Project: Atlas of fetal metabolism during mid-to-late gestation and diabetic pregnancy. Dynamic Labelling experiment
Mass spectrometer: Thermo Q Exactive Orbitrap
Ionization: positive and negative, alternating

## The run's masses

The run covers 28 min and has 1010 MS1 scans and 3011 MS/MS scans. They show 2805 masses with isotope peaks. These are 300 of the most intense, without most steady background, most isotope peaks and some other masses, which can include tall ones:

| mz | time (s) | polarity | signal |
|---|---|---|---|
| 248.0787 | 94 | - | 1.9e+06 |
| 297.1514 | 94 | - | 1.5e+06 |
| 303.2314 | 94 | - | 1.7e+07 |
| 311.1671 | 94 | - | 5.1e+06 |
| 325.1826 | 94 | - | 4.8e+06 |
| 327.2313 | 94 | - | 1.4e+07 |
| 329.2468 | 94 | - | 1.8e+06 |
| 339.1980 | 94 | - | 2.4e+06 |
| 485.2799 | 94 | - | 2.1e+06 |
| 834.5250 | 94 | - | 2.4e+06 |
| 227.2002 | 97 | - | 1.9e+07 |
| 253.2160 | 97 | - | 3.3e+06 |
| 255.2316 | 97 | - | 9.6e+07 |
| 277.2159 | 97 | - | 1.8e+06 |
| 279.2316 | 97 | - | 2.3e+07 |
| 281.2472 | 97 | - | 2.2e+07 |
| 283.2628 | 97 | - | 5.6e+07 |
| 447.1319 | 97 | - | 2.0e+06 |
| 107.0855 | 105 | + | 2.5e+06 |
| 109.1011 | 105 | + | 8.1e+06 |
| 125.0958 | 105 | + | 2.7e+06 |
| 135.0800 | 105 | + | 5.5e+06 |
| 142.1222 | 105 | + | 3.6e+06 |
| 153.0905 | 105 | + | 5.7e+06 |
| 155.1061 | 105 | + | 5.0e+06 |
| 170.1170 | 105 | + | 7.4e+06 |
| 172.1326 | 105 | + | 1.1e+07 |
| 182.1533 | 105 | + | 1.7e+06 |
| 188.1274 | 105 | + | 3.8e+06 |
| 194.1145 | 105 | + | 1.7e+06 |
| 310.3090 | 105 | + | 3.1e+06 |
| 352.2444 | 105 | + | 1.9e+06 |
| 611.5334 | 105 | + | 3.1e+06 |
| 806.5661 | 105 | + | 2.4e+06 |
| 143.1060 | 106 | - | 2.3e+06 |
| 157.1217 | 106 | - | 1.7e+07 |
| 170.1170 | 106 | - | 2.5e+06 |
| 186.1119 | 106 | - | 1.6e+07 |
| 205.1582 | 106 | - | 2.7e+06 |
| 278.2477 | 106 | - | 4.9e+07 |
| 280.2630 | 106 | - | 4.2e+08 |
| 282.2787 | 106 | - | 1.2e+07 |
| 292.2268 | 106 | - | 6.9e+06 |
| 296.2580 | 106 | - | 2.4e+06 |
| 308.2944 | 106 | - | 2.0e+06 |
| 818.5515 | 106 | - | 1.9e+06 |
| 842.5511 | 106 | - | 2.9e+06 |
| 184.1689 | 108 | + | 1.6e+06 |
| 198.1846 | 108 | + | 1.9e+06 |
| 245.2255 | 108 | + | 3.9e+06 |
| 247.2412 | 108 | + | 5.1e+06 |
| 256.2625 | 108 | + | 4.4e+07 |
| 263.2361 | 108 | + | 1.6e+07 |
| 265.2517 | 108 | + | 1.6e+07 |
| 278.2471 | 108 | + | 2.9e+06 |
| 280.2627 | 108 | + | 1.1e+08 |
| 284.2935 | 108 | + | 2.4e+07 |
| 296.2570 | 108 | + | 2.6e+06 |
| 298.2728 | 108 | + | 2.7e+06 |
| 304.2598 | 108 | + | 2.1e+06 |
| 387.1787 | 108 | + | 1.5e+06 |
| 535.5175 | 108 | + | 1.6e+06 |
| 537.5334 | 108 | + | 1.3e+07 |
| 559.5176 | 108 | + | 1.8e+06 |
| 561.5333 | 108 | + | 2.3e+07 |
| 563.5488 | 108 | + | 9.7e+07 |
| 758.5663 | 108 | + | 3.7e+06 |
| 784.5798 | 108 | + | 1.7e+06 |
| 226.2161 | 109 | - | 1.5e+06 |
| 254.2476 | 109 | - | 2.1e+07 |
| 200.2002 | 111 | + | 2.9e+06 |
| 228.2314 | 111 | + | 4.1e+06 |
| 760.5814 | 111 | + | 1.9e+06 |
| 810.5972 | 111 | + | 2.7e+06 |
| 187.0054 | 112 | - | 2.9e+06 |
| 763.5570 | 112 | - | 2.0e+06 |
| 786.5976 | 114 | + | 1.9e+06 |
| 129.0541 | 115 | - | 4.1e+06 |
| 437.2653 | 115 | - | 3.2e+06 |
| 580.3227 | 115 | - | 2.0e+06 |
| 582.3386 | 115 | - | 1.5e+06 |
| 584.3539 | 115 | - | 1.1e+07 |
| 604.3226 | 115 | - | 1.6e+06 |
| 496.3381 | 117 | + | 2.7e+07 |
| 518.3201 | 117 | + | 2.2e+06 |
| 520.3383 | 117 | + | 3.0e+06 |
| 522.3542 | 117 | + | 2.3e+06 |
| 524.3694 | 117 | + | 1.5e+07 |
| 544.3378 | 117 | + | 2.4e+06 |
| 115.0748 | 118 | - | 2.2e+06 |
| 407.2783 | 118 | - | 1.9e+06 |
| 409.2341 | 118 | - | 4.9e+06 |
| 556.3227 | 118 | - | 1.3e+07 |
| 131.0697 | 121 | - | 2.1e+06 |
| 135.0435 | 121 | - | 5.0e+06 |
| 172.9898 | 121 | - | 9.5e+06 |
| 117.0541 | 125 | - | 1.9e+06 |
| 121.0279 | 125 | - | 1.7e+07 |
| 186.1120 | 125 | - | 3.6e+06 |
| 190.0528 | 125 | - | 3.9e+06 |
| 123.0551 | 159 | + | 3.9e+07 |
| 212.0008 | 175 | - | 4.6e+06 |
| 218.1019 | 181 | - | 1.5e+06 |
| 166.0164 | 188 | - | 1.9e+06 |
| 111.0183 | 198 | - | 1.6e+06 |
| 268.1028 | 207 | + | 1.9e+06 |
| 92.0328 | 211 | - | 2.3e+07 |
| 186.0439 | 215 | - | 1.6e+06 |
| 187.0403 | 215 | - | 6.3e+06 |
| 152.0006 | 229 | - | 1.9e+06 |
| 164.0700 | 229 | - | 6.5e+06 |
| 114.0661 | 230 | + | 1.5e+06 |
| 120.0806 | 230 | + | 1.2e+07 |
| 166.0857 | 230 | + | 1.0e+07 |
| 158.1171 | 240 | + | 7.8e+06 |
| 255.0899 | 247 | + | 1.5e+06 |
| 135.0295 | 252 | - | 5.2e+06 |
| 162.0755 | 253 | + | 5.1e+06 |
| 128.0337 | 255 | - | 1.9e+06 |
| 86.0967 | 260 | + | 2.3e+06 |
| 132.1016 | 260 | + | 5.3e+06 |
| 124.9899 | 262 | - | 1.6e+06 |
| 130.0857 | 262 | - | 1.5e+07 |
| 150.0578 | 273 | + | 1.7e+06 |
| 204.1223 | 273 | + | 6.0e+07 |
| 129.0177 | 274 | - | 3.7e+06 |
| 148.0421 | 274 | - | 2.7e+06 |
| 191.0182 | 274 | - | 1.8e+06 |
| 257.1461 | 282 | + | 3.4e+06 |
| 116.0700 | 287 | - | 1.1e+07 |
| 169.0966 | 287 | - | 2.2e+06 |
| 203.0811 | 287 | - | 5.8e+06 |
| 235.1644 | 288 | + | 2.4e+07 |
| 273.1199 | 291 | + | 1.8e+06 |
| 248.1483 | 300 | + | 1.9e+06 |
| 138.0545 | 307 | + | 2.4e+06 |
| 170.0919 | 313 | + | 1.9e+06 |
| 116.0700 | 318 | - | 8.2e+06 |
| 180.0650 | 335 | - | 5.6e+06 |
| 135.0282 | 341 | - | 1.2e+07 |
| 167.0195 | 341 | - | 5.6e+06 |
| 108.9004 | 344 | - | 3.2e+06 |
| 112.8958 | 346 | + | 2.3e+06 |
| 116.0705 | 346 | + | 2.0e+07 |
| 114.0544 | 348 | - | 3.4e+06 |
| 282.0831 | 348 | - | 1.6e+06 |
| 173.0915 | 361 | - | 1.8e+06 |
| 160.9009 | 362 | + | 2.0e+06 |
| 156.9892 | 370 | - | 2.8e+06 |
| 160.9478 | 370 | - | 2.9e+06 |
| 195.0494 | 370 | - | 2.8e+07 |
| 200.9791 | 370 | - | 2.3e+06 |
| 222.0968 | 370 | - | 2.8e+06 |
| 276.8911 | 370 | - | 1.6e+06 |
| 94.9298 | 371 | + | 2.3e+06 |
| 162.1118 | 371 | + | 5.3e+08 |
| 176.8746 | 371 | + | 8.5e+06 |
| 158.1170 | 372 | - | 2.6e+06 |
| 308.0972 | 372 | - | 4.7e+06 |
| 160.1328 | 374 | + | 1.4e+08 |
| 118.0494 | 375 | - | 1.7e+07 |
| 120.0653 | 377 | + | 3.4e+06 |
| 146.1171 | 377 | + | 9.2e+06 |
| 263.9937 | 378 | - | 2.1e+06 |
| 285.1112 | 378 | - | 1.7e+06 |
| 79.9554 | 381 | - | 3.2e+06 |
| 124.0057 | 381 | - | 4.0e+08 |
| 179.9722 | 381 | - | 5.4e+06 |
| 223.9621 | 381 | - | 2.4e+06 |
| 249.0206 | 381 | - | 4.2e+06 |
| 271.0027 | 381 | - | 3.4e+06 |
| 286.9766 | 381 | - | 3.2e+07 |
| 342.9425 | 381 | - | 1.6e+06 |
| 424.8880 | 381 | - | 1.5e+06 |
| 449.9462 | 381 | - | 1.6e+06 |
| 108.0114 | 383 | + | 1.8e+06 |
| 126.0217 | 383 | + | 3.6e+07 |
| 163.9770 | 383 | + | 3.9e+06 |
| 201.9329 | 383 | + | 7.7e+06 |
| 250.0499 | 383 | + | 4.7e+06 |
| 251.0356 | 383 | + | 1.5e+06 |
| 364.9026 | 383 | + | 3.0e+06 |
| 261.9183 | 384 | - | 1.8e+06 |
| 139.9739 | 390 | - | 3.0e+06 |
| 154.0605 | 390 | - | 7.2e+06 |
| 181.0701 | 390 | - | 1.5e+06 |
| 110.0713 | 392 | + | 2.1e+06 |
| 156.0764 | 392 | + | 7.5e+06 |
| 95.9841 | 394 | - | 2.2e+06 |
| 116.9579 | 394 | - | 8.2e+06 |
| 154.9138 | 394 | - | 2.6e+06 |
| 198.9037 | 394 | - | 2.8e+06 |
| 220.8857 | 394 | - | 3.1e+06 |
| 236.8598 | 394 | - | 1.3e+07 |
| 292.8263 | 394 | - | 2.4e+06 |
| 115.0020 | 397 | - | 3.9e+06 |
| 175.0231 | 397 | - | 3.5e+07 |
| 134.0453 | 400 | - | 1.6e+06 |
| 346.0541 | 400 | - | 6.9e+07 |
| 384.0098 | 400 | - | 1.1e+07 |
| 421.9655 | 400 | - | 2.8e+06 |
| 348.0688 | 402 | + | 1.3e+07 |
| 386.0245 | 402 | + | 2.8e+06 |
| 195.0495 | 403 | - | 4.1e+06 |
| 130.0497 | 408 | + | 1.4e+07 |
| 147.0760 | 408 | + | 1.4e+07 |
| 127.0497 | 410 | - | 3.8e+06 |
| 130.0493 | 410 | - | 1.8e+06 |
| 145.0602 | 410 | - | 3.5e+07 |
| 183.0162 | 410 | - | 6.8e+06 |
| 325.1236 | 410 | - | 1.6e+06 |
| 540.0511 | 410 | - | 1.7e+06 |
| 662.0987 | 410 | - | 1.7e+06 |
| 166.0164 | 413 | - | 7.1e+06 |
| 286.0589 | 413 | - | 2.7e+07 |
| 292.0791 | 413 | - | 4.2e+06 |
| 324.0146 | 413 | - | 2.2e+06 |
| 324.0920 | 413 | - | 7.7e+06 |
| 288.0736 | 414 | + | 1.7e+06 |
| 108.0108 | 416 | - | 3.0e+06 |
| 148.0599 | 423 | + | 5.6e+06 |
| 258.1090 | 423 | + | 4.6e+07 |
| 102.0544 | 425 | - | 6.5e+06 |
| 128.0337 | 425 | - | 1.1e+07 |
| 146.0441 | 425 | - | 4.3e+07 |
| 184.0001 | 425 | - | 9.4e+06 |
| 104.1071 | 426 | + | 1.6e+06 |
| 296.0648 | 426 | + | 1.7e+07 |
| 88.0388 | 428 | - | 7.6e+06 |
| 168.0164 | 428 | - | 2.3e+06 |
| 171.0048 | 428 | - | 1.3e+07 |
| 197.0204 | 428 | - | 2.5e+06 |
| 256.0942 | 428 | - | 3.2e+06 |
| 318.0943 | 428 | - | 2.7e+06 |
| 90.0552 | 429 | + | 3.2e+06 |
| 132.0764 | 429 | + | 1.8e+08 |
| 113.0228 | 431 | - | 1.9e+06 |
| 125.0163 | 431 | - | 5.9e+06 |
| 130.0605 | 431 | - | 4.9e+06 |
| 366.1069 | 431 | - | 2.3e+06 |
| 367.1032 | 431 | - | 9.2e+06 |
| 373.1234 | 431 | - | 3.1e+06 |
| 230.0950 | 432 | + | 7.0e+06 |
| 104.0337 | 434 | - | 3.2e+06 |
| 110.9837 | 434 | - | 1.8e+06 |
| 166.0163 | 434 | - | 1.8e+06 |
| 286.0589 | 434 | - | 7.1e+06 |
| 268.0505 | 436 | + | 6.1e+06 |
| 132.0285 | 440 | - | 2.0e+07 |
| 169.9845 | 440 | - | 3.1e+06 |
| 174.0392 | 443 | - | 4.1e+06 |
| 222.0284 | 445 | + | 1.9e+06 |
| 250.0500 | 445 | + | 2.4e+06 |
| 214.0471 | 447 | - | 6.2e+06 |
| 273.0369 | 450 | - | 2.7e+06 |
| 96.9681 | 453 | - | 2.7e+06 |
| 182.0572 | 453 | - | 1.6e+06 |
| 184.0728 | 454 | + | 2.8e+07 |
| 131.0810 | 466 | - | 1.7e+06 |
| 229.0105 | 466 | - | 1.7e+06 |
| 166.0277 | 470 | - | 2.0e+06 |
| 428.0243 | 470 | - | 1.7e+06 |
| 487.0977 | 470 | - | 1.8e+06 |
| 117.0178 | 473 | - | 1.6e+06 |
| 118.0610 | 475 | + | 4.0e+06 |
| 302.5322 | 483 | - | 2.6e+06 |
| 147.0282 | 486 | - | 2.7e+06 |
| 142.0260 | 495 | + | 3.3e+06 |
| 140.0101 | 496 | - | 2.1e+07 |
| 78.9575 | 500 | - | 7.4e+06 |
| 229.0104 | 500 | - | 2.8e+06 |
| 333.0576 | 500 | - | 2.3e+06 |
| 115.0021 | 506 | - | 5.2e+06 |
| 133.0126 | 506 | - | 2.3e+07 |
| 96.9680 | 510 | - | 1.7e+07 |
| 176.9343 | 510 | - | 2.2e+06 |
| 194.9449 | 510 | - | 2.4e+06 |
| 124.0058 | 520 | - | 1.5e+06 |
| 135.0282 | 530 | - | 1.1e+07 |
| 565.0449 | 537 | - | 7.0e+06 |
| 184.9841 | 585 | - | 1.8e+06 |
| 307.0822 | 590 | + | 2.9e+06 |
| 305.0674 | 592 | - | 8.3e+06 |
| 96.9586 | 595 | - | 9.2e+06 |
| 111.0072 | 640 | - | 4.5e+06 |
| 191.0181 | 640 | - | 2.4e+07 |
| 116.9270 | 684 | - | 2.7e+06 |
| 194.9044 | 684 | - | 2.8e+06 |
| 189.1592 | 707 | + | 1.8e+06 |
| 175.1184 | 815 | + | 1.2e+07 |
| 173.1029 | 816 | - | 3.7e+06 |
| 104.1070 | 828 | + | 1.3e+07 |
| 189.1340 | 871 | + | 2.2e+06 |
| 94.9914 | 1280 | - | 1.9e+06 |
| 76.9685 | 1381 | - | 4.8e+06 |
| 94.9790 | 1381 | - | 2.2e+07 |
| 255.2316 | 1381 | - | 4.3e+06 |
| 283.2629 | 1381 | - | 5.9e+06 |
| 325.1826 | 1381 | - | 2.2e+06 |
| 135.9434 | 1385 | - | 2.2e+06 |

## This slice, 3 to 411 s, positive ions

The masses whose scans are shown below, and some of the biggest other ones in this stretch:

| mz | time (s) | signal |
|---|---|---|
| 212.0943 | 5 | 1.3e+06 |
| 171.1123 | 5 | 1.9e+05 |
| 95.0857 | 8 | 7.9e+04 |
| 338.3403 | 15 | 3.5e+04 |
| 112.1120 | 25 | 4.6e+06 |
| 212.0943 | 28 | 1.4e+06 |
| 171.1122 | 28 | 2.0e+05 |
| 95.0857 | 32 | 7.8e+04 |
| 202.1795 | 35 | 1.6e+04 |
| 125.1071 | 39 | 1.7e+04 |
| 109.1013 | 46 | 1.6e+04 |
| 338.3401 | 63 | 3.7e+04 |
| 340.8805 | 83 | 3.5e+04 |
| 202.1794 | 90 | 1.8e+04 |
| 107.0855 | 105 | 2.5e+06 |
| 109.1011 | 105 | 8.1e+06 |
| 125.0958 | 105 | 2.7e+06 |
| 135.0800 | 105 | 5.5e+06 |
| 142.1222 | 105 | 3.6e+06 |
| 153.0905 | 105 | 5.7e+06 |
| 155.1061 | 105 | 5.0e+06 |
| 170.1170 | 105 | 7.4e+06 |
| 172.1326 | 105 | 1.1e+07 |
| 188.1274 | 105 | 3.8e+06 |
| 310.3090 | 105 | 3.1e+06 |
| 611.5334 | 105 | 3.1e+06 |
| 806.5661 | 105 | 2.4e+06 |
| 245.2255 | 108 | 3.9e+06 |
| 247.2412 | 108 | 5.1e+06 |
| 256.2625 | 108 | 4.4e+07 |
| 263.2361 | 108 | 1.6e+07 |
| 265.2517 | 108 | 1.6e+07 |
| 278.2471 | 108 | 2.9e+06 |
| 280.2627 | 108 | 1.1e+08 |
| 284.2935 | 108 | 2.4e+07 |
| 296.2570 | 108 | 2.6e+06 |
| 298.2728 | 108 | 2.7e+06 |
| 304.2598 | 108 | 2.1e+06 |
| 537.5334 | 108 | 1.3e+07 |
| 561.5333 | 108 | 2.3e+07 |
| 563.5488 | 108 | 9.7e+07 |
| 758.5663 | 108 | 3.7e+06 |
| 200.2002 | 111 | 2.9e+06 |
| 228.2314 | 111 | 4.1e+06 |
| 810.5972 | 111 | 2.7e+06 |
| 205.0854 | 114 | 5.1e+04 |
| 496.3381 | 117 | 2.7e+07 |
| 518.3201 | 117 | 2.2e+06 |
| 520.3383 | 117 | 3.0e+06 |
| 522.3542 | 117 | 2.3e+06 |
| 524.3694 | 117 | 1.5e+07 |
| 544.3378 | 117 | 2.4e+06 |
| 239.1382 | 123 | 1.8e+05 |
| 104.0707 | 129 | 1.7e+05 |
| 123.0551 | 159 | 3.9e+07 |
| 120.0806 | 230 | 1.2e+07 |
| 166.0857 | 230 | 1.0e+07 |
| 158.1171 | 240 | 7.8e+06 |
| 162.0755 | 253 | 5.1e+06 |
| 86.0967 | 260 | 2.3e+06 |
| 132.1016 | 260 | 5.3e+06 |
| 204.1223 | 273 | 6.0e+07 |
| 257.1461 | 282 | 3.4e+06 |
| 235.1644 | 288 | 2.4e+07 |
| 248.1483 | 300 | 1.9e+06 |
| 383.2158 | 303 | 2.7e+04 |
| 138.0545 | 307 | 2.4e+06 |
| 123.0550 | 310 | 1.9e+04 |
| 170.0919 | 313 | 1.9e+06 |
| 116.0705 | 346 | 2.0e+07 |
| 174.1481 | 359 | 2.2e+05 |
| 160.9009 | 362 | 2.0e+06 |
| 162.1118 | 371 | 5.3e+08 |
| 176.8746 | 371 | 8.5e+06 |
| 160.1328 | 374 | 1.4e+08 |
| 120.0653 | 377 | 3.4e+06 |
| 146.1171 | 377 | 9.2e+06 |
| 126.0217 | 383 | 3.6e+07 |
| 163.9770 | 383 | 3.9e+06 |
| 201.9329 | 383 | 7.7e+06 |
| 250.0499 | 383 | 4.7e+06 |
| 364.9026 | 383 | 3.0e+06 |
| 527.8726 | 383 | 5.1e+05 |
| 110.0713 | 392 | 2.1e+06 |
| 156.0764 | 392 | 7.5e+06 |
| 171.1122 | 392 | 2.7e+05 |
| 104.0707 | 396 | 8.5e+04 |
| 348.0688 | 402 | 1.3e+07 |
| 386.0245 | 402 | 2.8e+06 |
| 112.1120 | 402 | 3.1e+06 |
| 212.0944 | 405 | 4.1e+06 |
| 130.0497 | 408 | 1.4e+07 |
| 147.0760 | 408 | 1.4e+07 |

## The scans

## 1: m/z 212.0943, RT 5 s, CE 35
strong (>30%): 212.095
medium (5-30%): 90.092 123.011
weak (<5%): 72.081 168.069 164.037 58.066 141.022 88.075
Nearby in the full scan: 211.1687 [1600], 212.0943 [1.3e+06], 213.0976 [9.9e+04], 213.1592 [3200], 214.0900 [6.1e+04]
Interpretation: The ion is C7H18NO4S+. (p = 1.00). Likely class: Organic sulfonic acids and derivatives.
Assigned peaks: 212.095 = C7H18NO4S+ (precursor); 168.069 = C5H14NO3S+ (C2H4O lost); 164.037 = C5H10NO3S+; 141.022 = C3H9O4S+ (C4H9N lost); 123.011 = C3H7O3S+ (C4H11NO lost); 90.092 = C4H12NO+ (C3H6O3S lost); 88.075 = C4H10NO+ (C3H8O3S lost); 72.081 = C4H10N+ (C3H8O4S lost); 58.066 = C3H8N+ (C4H10O4S lost)

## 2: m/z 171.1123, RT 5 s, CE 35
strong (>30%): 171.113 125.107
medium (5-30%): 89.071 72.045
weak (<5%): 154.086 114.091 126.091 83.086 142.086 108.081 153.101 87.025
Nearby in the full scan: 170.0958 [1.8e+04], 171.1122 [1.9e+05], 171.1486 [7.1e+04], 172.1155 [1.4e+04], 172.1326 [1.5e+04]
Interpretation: The ion is C8H15N2O2+. (p = 0.99).
Assigned peaks: 171.113 = C8H15N2O2+ (precursor); 154.086 = C8H12NO2+ (NH3 lost); 142.086 = C7H12NO2+ (CH3N lost); 126.091 = C7H12NO+ (CH3NO lost); 125.107 = C7H13N2+ (CH2O2 lost); 114.091 = C6H12NO+ (C2H3NO lost); 108.081 = C7H10N+ (CH5NO2 lost); 89.071 = C3H9N2O+ (C5H6O lost); 83.086 = C6H11+ (C2H4N2O2 lost); 72.045 = C3H6NO+ (C5H9NO lost)

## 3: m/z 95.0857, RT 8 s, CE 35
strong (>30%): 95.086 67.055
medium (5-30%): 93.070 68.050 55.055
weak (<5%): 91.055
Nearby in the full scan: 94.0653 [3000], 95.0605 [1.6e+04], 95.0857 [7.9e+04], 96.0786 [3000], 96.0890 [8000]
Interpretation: The ion is C7H11+. (p = 0.99).
Assigned peaks: 95.086 = C7H11+ (precursor); 67.055 = C5H7+ (C2H4 lost); 55.055 = C4H7+ (C3H4 lost)

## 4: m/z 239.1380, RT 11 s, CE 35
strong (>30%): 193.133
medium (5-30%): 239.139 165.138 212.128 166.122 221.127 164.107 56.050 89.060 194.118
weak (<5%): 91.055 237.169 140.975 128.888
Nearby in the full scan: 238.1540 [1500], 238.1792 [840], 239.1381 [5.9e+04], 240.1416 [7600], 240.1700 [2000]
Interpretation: The ion is C12H19N2O3+. (p = 0.98). Likely class: Carboxylic acids and derivatives.
Candidates for C12H18N2O3 [M+H]+, with the chance of each: O=C(O)C1C2CNCC(C2)C2CCCC(=O)N21, p=4%; 2-amino-6-(2-formyl-5-methylpyrrol-1-yl)hexanoic acid, Cc1ccc(C=O)n1CCCCC(N)C(=O)O (in silico), p=4%; O=C(O)C1CC2(CN1)CC1(CCCC1)NC2=O, p=3%; not listed, p=89%
Assigned peaks: 239.139 = C12H19N2O3+ (precursor); 212.128 = C11H18NO3+ (HCN lost); 194.118 = C11H16NO2+ (CH3NO lost); 193.133 = C11H17N2O+ (CH2O2 lost); 166.122 = C10H16NO+ (C2H3NO2 lost); 165.138 = C10H17N2+ (C2H2O3 lost); 164.107 = C10H14NO+ (C2H5NO2 lost); 91.055 = C7H7+ (C5H12N2O3 lost); 56.050 = C3H6N+ (C9H13NO3 lost)

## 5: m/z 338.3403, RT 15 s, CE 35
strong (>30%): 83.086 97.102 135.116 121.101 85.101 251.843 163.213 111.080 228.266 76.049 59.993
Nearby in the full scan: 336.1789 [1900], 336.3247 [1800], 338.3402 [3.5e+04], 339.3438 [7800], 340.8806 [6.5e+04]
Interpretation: The ion is C22H44NO+. (p = 0.99).
Assigned peaks: 135.116 = C10H15+; 121.101 = C9H13+; 111.080 = C7H11O+; 97.102 = C7H13+; 85.101 = C6H13+; 83.086 = C6H11+

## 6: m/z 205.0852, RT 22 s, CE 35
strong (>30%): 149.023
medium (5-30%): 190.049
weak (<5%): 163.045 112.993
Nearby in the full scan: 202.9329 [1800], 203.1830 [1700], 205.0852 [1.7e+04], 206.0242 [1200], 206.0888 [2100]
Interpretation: The ion is C12H13O3+. (p = 0.92).
Candidates for C12H14O4 [M+H-H2O]+, with the chance of each: Diethyl phthalate, CCOC(=O)c1ccccc1C(=O)OCC, p=27%; not listed, p=73%
Assigned peaks: 149.023 = C8H5O3+ (C4H8 lost)

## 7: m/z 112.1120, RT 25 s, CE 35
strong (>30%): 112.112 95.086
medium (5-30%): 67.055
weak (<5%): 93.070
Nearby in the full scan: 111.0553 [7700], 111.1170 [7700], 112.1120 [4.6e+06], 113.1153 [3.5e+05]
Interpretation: The ion is C7H14N+. (p = 1.00).
Assigned peaks: 112.112 = C7H14N+ (precursor); 95.086 = C7H11+ (NH3 lost); 67.055 = C5H7+ (C2H7N lost)

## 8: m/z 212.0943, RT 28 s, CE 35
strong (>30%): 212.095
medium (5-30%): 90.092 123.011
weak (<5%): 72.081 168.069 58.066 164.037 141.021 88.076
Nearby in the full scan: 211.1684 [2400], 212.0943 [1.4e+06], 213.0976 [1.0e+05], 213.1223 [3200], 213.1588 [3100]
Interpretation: The ion is C7H18NO4S+. (p = 1.00). Likely class: Organic sulfonic acids and derivatives.
Assigned peaks: 212.095 = C7H18NO4S+ (precursor); 168.069 = C5H14NO3S+ (C2H4O lost); 164.037 = C5H10NO3S+; 141.021 = C3H9O4S+ (C4H9N lost); 123.011 = C3H7O3S+ (C4H11NO lost); 90.092 = C4H12NO+ (C3H6O3S lost); 88.076 = C4H10NO+ (C3H8O3S lost); 72.081 = C4H10N+ (C3H8O4S lost); 58.066 = C3H8N+ (C4H10O4S lost)

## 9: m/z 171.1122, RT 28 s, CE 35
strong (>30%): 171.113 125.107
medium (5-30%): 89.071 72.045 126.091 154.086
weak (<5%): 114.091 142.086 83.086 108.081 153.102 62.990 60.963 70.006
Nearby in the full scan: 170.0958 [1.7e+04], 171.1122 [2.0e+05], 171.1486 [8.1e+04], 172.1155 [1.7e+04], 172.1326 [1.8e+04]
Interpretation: The ion is C8H15N2O2+. (p = 0.99).
Assigned peaks: 171.113 = C8H15N2O2+ (precursor); 154.086 = C8H12NO2+ (NH3 lost); 142.086 = C7H12NO2+ (CH3N lost); 126.091 = C7H12NO+ (CH3NO lost); 125.107 = C7H13N2+ (CH2O2 lost); 114.091 = C6H12NO+ (C2H3NO lost); 89.071 = C3H9N2O+ (C5H6O lost); 83.086 = C6H11+ (C2H4N2O2 lost); 72.045 = C3H6NO+ (C5H9NO lost)

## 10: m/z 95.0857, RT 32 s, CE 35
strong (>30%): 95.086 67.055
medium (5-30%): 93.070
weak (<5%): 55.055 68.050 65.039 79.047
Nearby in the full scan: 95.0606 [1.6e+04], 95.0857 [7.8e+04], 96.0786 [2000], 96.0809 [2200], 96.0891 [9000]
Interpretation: The ion is C7H11+. (p = 1.00).
Assigned peaks: 95.086 = C7H11+ (precursor); 67.055 = C5H7+ (C2H4 lost); 55.055 = C4H7+ (C3H4 lost)

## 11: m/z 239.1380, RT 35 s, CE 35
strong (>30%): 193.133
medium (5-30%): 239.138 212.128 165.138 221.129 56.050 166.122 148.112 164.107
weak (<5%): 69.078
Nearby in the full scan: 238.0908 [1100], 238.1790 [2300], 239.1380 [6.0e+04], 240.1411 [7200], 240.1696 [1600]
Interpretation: The ion is C12H19N2O3+. (p = 0.98). Likely class: Carboxylic acids and derivatives.
Candidates for C12H18N2O3 [M+H]+, with the chance of each: O=C(O)C1C2CNCC(C2)C2CCCC(=O)N21, p=4%; 2-amino-6-(2-formyl-5-methylpyrrol-1-yl)hexanoic acid, Cc1ccc(C=O)n1CCCCC(N)C(=O)O (in silico), p=4%; O=C(O)C1CC2(CN1)CC1(CCCC1)NC2=O, p=3%; not listed, p=89%
Assigned peaks: 239.138 = C12H19N2O3+ (precursor); 221.129 = C12H17N2O2+ (H2O lost); 212.128 = C11H18NO3+ (HCN lost); 193.133 = C11H17N2O+ (CH2O2 lost); 166.122 = C10H16NO+ (C2H3NO2 lost); 165.138 = C10H17N2+ (C2H2O3 lost); 164.107 = C10H14NO+ (C2H5NO2 lost); 148.112 = C10H14N+ (C2H5NO3 lost); 56.050 = C3H6N+ (C9H13NO3 lost)

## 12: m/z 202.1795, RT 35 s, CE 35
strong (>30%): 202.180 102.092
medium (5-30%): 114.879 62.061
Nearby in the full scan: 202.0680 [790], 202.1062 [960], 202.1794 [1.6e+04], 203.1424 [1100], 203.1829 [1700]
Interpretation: The ion is C11H24NO2+. (p = 0.98).
Candidates for C11H23NO2 [M+H]+, with the chance of each: 4-Hydroxy-1-(2-hydroxyethyl)-2,2,6,6-tetramethylpiperidine, CC1(C)CC(O)CC(C)(C)N1CCO, p=35%; not listed, p=65%
Assigned peaks: 202.180 = C11H24NO2+ (precursor); 102.092 = C5H12NO+ (C6H12O lost); 62.061 = C2H8NO+ (C9H16O lost)

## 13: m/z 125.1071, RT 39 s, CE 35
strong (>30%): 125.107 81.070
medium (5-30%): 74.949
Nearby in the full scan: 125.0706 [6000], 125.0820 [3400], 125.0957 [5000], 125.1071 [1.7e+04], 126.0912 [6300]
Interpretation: Best ion formula, uncertain: C7H13N2+. May be an in-source fragment. (p = 0.74) The spectrum may be mixed.
Assigned peaks: 125.107 = C7H13N2+ (precursor); 81.070 = C6H9+ (CH4N2 lost)

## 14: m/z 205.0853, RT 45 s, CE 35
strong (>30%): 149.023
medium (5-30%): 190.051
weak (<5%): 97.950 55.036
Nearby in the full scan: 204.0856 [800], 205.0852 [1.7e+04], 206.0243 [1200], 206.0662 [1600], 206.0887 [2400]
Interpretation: The ion is C12H13O3+. (p = 0.92).
Candidates for C12H14O4 [M+H-H2O]+, with the chance of each: Diethyl phthalate, CCOC(=O)c1ccccc1C(=O)OCC, p=27%; not listed, p=73%
Assigned peaks: 149.023 = C8H5O3+ (C4H8 lost)

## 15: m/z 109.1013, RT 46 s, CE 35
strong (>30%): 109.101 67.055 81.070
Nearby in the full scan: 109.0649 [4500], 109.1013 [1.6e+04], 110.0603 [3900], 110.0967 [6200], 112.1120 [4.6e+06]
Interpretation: The ion is C8H13+. (p = 1.00).
Assigned peaks: 109.101 = C8H13+ (precursor); 81.070 = C6H9+ (C2H4 lost); 67.055 = C5H7+ (C3H6 lost)

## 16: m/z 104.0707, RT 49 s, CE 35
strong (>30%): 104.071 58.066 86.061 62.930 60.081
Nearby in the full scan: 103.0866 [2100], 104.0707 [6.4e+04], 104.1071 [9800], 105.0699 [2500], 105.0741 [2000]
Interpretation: C4H10NO2+; most likely C4H9NO2 as [M+H]+. No structure assigned. (p = 0.97). Likely class: Carboxylic acids and derivatives.
Candidates for C4H9NO2 [M+H]+, with the chance of each: 3-aminoisobutanoic acid, CC(CN)C(=O)O, p=23%; not listed, p=77%
Assigned peaks: 104.071 = C4H10NO2+ (precursor); 86.061 = C4H8NO+ (H2O lost); 60.081 = C3H10N+ (CO2 lost); 58.066 = C3H8N+ (CH2O2 lost)

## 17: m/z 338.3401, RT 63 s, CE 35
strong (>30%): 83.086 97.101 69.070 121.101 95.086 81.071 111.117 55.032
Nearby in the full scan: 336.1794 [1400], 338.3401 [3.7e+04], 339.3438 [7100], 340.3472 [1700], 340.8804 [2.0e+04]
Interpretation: The ion is C22H44NO+. (p = 1.00). Likely class: Fatty Acyls.
Assigned peaks: 121.101 = C9H13+; 111.117 = C8H15+; 97.101 = C7H13+; 95.086 = C7H11+; 83.086 = C6H11+; 81.071 = C6H9+; 69.070 = C5H9+

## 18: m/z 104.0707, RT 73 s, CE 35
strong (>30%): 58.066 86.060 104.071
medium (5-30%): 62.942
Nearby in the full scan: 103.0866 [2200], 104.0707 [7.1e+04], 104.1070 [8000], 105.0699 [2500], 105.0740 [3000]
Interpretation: The ion is C4H10NO2+. (p = 0.96).
Candidates for C4H9NO2 [M+H]+, with the chance of each: azetidin-1-ylmethanediol, OC(O)N1CCC1, p=16%; N-(2-hydroxypropan-2-yl)formamide, CC(C)(O)NC=O, p=3%; not listed, p=81%
Assigned peaks: 104.071 = C4H10NO2+ (precursor); 86.060 = C4H8NO+ (H2O lost); 58.066 = C3H8N+ (CH2O2 lost)

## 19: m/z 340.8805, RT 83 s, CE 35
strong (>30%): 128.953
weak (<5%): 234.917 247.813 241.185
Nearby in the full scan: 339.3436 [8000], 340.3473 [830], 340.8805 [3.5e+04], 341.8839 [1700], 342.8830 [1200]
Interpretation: Reads as inorganic or metal-containing ion. (p = 0.65)

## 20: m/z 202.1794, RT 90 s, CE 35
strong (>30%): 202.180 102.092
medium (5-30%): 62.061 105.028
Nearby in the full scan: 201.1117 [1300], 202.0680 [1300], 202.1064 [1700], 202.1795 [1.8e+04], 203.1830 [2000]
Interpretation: The ion is C11H24NO2+. (p = 0.98).
Candidates for C11H23NO2 [M+H]+, with the chance of each: 4-Hydroxy-1-(2-hydroxyethyl)-2,2,6,6-tetramethylpiperidine, CC1(C)CC(O)CC(C)(C)N1CCO, p=46%; not listed, p=54%
Assigned peaks: 202.180 = C11H24NO2+ (precursor); 102.092 = C5H12NO+ (C6H12O lost); 62.061 = C2H8NO+ (C9H16O lost)

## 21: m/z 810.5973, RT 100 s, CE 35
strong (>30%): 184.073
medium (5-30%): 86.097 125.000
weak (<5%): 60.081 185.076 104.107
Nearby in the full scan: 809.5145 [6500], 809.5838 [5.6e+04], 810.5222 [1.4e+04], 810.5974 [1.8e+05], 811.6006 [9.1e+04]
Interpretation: phosphatidylcholine; PC 38:4; C46H84NO8P; [M+H]+.
Assigned peaks: 184.073 = C5H15NO4P+; 125.000 = C2H6O4P+; 86.097 = C5H12N+

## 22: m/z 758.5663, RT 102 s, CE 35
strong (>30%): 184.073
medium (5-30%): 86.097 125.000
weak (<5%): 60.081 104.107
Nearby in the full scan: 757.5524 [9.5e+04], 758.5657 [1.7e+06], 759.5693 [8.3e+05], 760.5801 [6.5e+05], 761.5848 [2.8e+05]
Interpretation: [M+H]+ of PC 34:2, C42H80NO8P (rule-based lipid annotation).
Assigned peaks: 184.073 = C5H15NO4P+; 125.000 = C2H6O4P+; 86.097 = C5H12N+

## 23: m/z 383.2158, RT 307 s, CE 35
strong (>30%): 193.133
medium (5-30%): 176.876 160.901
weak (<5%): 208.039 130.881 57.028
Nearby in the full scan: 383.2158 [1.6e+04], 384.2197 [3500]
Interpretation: Ranked ion formulas (unconfirmed): C19H31N2O6+, score 0.17. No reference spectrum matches.

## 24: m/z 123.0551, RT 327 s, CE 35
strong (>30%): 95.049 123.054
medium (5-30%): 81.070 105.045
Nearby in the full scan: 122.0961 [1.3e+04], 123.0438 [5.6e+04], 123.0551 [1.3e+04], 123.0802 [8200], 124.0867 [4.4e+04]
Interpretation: The ion is C6H7N2O+. The spectrum may be mixed.

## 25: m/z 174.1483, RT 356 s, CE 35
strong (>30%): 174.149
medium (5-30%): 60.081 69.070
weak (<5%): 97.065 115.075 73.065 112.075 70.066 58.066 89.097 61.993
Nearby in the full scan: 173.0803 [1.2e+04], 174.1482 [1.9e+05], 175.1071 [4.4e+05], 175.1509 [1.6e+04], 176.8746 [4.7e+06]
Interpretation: Tentatively 5-carboxypentyl(trimethyl)azanium, C[N+](C)(C)CCCCCC(=O)O (C9H20NO2, [M]+). (p = 0.66).
Candidates for C9H20NO2 [M]+, with the chance of each: 5-carboxypentyl(trimethyl)azanium, C[N+](C)(C)CCCCCC(=O)O, p=66%; not listed, p=34%
Assigned peaks: 174.149 = C9H20NO2+ (precursor); 115.075 = C6H11O2+ (C3H9N lost); 112.075 = C6H10NO+; 97.065 = C6H9O+; 73.065 = C4H9O+ (C5H11NO lost); 70.066 = C4H8N+ (C5H12O2 lost); 69.070 = C5H9+ (C4H11NO2 lost); 60.081 = C3H10N+ (C6H10O2 lost); 58.066 = C3H8N+ (C6H12O2 lost)

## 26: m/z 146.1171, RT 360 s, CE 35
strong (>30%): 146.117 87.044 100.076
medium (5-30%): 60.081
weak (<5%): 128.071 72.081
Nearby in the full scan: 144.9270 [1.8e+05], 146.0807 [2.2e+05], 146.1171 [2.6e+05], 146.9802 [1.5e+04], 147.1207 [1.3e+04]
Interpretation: Tentatively Deoxycarnitine, C[N+](C)(C)CCCC(=O)O (C7H16NO2, [M]+). (p = 0.58).
Candidates for C7H16NO2 [M]+, with the chance of each: Deoxycarnitine, C[N+](C)(C)CCCC(=O)O, p=58%; Acetylcholine, CC(=O)OCC[N+](C)(C)C, p=10%; not listed, p=32%
Assigned peaks: 146.117 = C7H16NO2+ (precursor); 100.076 = C5H10NO+ (C2H6O lost); 87.044 = C4H7O2+ (C3H9N lost); 60.081 = C3H10N+ (C4H6O2 lost)

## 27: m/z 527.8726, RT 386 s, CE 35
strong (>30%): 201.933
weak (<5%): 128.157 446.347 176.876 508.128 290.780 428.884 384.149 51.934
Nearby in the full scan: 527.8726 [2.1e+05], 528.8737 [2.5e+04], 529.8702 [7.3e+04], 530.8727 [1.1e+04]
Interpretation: Reads as inorganic or metal-containing ion. (p = 0.65)

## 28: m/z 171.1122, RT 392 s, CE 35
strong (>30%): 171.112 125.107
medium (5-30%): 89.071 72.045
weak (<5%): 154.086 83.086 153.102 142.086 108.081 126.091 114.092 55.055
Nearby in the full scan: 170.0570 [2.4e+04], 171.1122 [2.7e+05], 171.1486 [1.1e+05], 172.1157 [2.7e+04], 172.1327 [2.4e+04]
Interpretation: The ion is C8H15N2O2+. (p = 0.99).
Assigned peaks: 171.112 = C8H15N2O2+ (precursor); 154.086 = C8H12NO2+ (NH3 lost); 153.102 = C8H13N2O+ (H2O lost); 125.107 = C7H13N2+ (CH2O2 lost); 89.071 = C3H9N2O+ (C5H6O lost); 83.086 = C6H11+ (C2H4N2O2 lost); 72.045 = C3H6NO+ (C5H9NO lost)

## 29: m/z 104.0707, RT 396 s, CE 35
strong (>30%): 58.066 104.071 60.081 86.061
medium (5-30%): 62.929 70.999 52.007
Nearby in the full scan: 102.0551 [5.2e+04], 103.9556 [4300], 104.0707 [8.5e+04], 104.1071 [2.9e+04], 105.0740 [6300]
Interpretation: C4H10NO2+; most likely C4H9NO2 as [M+H]+. No structure assigned. (p = 0.95). Likely class: Carboxylic acids and derivatives.
Candidates for C4H9NO2 [M+H]+, with the chance of each: 3-aminoisobutanoic acid, CC(CN)C(=O)O, p=22%; not listed, p=78%
Assigned peaks: 104.071 = C4H10NO2+ (precursor); 86.061 = C4H8NO+ (H2O lost); 60.081 = C3H10N+ (CO2 lost); 58.066 = C3H8N+ (CH2O2 lost)

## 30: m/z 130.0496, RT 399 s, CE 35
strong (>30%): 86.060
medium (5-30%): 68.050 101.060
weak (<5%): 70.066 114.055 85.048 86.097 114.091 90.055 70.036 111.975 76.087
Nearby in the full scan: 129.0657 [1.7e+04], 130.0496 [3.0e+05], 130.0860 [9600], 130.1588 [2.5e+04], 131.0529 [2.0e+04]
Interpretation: The ion is C5H8NO3+. (p = 0.99).
Candidates for C5H7NO3 [M+H]+, with the chance of each: 2,3-dihydro-1H-pyrrol-5-yl hydrogen carbonate, O=C(O)OC1=CCCN1, p=18%; 3-hydroxy-7-oxa-1-azabicyclo[3.2.0]heptan-6-one, O=C1ON2CC(O)CC12, p=6%; 4,5,6,6a-tetrahydro-3aH-[1,3]dioxolo[4,5-c]pyrrol-2-one, O=C1OC2CNCC2O1, p=4%; not listed, p=72%
Assigned peaks: 86.060 = C4H8NO+ (CO2 lost); 68.050 = C4H6N+ (CH2O3 lost)

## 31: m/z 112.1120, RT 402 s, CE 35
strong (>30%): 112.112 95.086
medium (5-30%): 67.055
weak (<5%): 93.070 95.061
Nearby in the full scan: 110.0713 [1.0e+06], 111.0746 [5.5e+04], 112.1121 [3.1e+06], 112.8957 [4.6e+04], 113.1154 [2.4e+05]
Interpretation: The ion is C7H14N+. (p = 1.00).
Assigned peaks: 112.112 = C7H14N+ (precursor); 95.086 = C7H11+ (NH3 lost); 67.055 = C5H7+ (C2H7N lost)

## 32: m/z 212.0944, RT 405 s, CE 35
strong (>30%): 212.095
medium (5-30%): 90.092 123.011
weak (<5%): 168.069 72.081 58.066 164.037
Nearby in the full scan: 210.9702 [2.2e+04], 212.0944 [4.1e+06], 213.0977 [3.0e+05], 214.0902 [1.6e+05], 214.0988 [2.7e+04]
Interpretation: The ion is C7H18NO4S+. (p = 1.00). Likely class: Organic sulfonic acids and derivatives.
Assigned peaks: 212.095 = C7H18NO4S+ (precursor); 168.069 = C5H14NO3S+ (C2H4O lost); 164.037 = C5H10NO3S+; 123.011 = C3H7O3S+ (C4H11NO lost); 90.092 = C4H12NO+ (C3H6O3S lost); 72.081 = C4H10N+ (C3H8O4S lost); 58.066 = C3H8N+ (C4H10O4S lost)

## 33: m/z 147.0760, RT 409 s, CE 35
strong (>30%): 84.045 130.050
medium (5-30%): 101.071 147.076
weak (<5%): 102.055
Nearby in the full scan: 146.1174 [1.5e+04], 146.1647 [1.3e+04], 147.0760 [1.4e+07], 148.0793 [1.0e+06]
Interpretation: [M+H]+ of C5H10N2O3: Glutamine, NC(=O)CCC(N)C(=O)O. (p = 0.91). Likely class: Carboxylic acids and derivatives.
Candidates for C5H10N2O3 [M+H]+, with the chance of each: Glutamine, NC(=O)CCC(N)C(=O)O, p=91%; not listed, p=9%
Assigned peaks: 147.076 = C5H11N2O3+ (precursor); 130.050 = C5H8NO3+ (NH3 lost); 102.055 = C4H8NO2+ (CH3NO lost); 101.071 = C4H9N2O+ (CH2O2 lost); 84.045 = C4H6NO+ (CH5NO2 lost)

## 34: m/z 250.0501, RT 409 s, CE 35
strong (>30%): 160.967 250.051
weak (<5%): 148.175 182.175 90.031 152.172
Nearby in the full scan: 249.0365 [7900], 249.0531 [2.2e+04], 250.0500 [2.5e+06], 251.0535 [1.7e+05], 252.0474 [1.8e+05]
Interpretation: The ion is C7H17KNO4S+. Another ion of the same compound would help confirm this. (p = 0.96).
Assigned peaks: 250.051 = C7H17KNO4S+ (precursor); 160.967 = C3H6KO3S+ (C4H11NO lost)

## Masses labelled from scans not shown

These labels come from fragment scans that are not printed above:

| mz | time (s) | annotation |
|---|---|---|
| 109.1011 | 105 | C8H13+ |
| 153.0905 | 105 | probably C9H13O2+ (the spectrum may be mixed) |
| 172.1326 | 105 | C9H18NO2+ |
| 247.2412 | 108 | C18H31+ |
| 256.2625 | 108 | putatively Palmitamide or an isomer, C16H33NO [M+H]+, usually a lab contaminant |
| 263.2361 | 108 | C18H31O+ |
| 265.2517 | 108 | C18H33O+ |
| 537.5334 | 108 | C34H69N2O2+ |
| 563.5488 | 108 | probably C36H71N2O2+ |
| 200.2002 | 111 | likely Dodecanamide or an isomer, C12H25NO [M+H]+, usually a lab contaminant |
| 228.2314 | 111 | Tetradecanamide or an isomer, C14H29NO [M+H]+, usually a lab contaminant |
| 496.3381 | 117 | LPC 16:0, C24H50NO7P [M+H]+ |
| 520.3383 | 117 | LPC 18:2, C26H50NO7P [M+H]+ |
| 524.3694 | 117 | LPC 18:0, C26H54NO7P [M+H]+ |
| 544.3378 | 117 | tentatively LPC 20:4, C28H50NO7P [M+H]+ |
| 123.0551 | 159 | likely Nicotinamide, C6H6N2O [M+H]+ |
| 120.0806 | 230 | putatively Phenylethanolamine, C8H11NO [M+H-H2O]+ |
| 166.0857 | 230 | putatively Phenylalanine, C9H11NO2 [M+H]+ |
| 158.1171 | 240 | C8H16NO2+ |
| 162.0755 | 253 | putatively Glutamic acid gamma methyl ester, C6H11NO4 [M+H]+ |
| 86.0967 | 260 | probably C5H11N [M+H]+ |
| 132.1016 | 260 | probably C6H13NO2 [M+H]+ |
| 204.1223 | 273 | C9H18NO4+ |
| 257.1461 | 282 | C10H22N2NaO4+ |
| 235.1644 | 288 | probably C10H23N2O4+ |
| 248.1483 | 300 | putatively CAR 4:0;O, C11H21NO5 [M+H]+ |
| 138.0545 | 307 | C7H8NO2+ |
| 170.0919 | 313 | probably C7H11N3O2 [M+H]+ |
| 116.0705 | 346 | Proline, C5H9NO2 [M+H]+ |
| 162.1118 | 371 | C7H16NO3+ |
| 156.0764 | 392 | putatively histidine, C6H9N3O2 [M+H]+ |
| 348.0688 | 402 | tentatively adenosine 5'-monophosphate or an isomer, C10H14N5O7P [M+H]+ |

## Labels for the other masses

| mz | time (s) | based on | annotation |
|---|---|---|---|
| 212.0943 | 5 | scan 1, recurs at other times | C7H18NO4S+ (perhaps background, or a peak's tail) |
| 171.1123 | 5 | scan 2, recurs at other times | C8H15N2O2+ (perhaps background, or a peak's tail) |
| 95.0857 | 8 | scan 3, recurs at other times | C7H11+ (perhaps background, or a peak's tail) |
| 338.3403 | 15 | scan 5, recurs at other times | C22H44NO+ (perhaps background, or a peak's tail) |
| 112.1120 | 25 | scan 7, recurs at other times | C7H14N+ (perhaps background, or a peak's tail) |
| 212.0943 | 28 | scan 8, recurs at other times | C7H18NO4S+ (perhaps background, or a peak's tail) |
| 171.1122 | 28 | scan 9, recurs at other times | C8H15N2O2+ (perhaps background, or a peak's tail) |
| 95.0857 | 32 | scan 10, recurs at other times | C7H11+ (perhaps background, or a peak's tail) |
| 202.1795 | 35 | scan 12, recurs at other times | C11H24NO2+ (perhaps background, or a peak's tail) |
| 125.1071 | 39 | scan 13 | tentatively C7H13N2+ (the spectrum may be mixed) |
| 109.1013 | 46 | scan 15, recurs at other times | C8H13+ (perhaps background, or a peak's tail) |
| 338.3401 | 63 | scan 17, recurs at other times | C22H44NO+ (perhaps background, or a peak's tail) |
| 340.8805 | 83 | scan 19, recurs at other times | probably an inorganic or metal-containing ion (perhaps background, or a peak's tail) |
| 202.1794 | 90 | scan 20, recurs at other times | C11H24NO2+ (perhaps background, or a peak's tail) |
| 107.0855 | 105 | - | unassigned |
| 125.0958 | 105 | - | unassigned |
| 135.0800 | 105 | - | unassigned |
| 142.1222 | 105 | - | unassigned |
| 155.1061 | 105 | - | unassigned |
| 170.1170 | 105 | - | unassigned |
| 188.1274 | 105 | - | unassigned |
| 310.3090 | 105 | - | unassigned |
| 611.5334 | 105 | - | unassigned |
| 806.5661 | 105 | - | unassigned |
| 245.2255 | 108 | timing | probably [M+H-H2O]+ of the molecule that gives 263.2361 (C18H30O) |
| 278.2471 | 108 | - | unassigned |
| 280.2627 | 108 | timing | probably [M+NH4]+ of the molecule that gives 263.2361 (C18H30O) |
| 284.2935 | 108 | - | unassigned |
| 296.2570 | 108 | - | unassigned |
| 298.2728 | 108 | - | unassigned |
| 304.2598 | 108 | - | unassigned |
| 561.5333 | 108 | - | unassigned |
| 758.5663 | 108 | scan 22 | PC 34:2, C42H80NO8P [M+H]+ |
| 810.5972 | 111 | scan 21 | PC 38:4, C46H84NO8P [M+H]+ |
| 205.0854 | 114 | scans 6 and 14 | C12H13O3+ |
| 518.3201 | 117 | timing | probably [M+Na]+ of the molecule that gives 496.3381 (LPC 16:0) |
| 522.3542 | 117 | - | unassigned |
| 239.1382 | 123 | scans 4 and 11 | C12H19N2O3+ |
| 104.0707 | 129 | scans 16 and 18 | probably C4H9NO2 [M+H]+ |
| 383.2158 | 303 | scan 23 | unassigned |
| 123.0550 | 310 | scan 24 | probably C6H7N2O+ (the spectrum may be mixed) |
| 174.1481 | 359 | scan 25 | tentatively 5-carboxypentyl(trimethyl)azanium, C9H20NO2 [M]+ |
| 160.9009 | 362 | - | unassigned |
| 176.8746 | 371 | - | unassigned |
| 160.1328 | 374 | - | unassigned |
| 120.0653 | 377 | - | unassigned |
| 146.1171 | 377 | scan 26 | tentatively Deoxycarnitine, C7H16NO2 [M]+ |
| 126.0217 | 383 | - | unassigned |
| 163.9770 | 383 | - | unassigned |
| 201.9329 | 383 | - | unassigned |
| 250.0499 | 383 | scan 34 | probably C7H17KNO4S+ |
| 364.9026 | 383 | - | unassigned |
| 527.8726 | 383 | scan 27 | probably an inorganic or metal-containing ion |
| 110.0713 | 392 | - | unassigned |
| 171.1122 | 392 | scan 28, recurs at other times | C8H15N2O2+ (perhaps background, or a peak's tail) |
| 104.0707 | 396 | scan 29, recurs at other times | probably C4H9NO2 [M+H]+ (perhaps background, or a peak's tail) |
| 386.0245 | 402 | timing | probably [M+K]+ of the molecule that gives 348.0688 (tentatively adenosine 5'-monophosphate or an isomer) |
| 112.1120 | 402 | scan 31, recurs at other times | C7H14N+ (perhaps background, or a peak's tail) |
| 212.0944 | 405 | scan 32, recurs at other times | C7H18NO4S+ (perhaps background, or a peak's tail) |
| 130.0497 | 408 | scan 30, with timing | probably [M+H-NH3]+ of the molecule that gives 147.0760 (Glutamine) |
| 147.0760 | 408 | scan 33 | Glutamine, C5H10N2O3 [M+H]+ |

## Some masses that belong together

- At 108 s, 3 masses probably come from one molecule, C18H30O: 263.2361 [M+H]+, 280.2627 [M+NH4]+ and 245.2255 [M+H-H2O]+.
- At 117 s, 2 masses probably come from one molecule, LPC 16:0 (C24H50NO7P): 496.3381 [M+H]+ and 518.3201 [M+Na]+.
- At 402 s, 2 masses probably come from one molecule, tentatively adenosine 5'-monophosphate or an isomer (C10H14N5O7P): 348.0688 [M+H]+ and 386.0245 [M+K]+.
- At 408 s, 2 masses probably come from one molecule, Glutamine (C5H10N2O3): 147.0760 [M+H]+ and 130.0497 [M+H-NH3]+.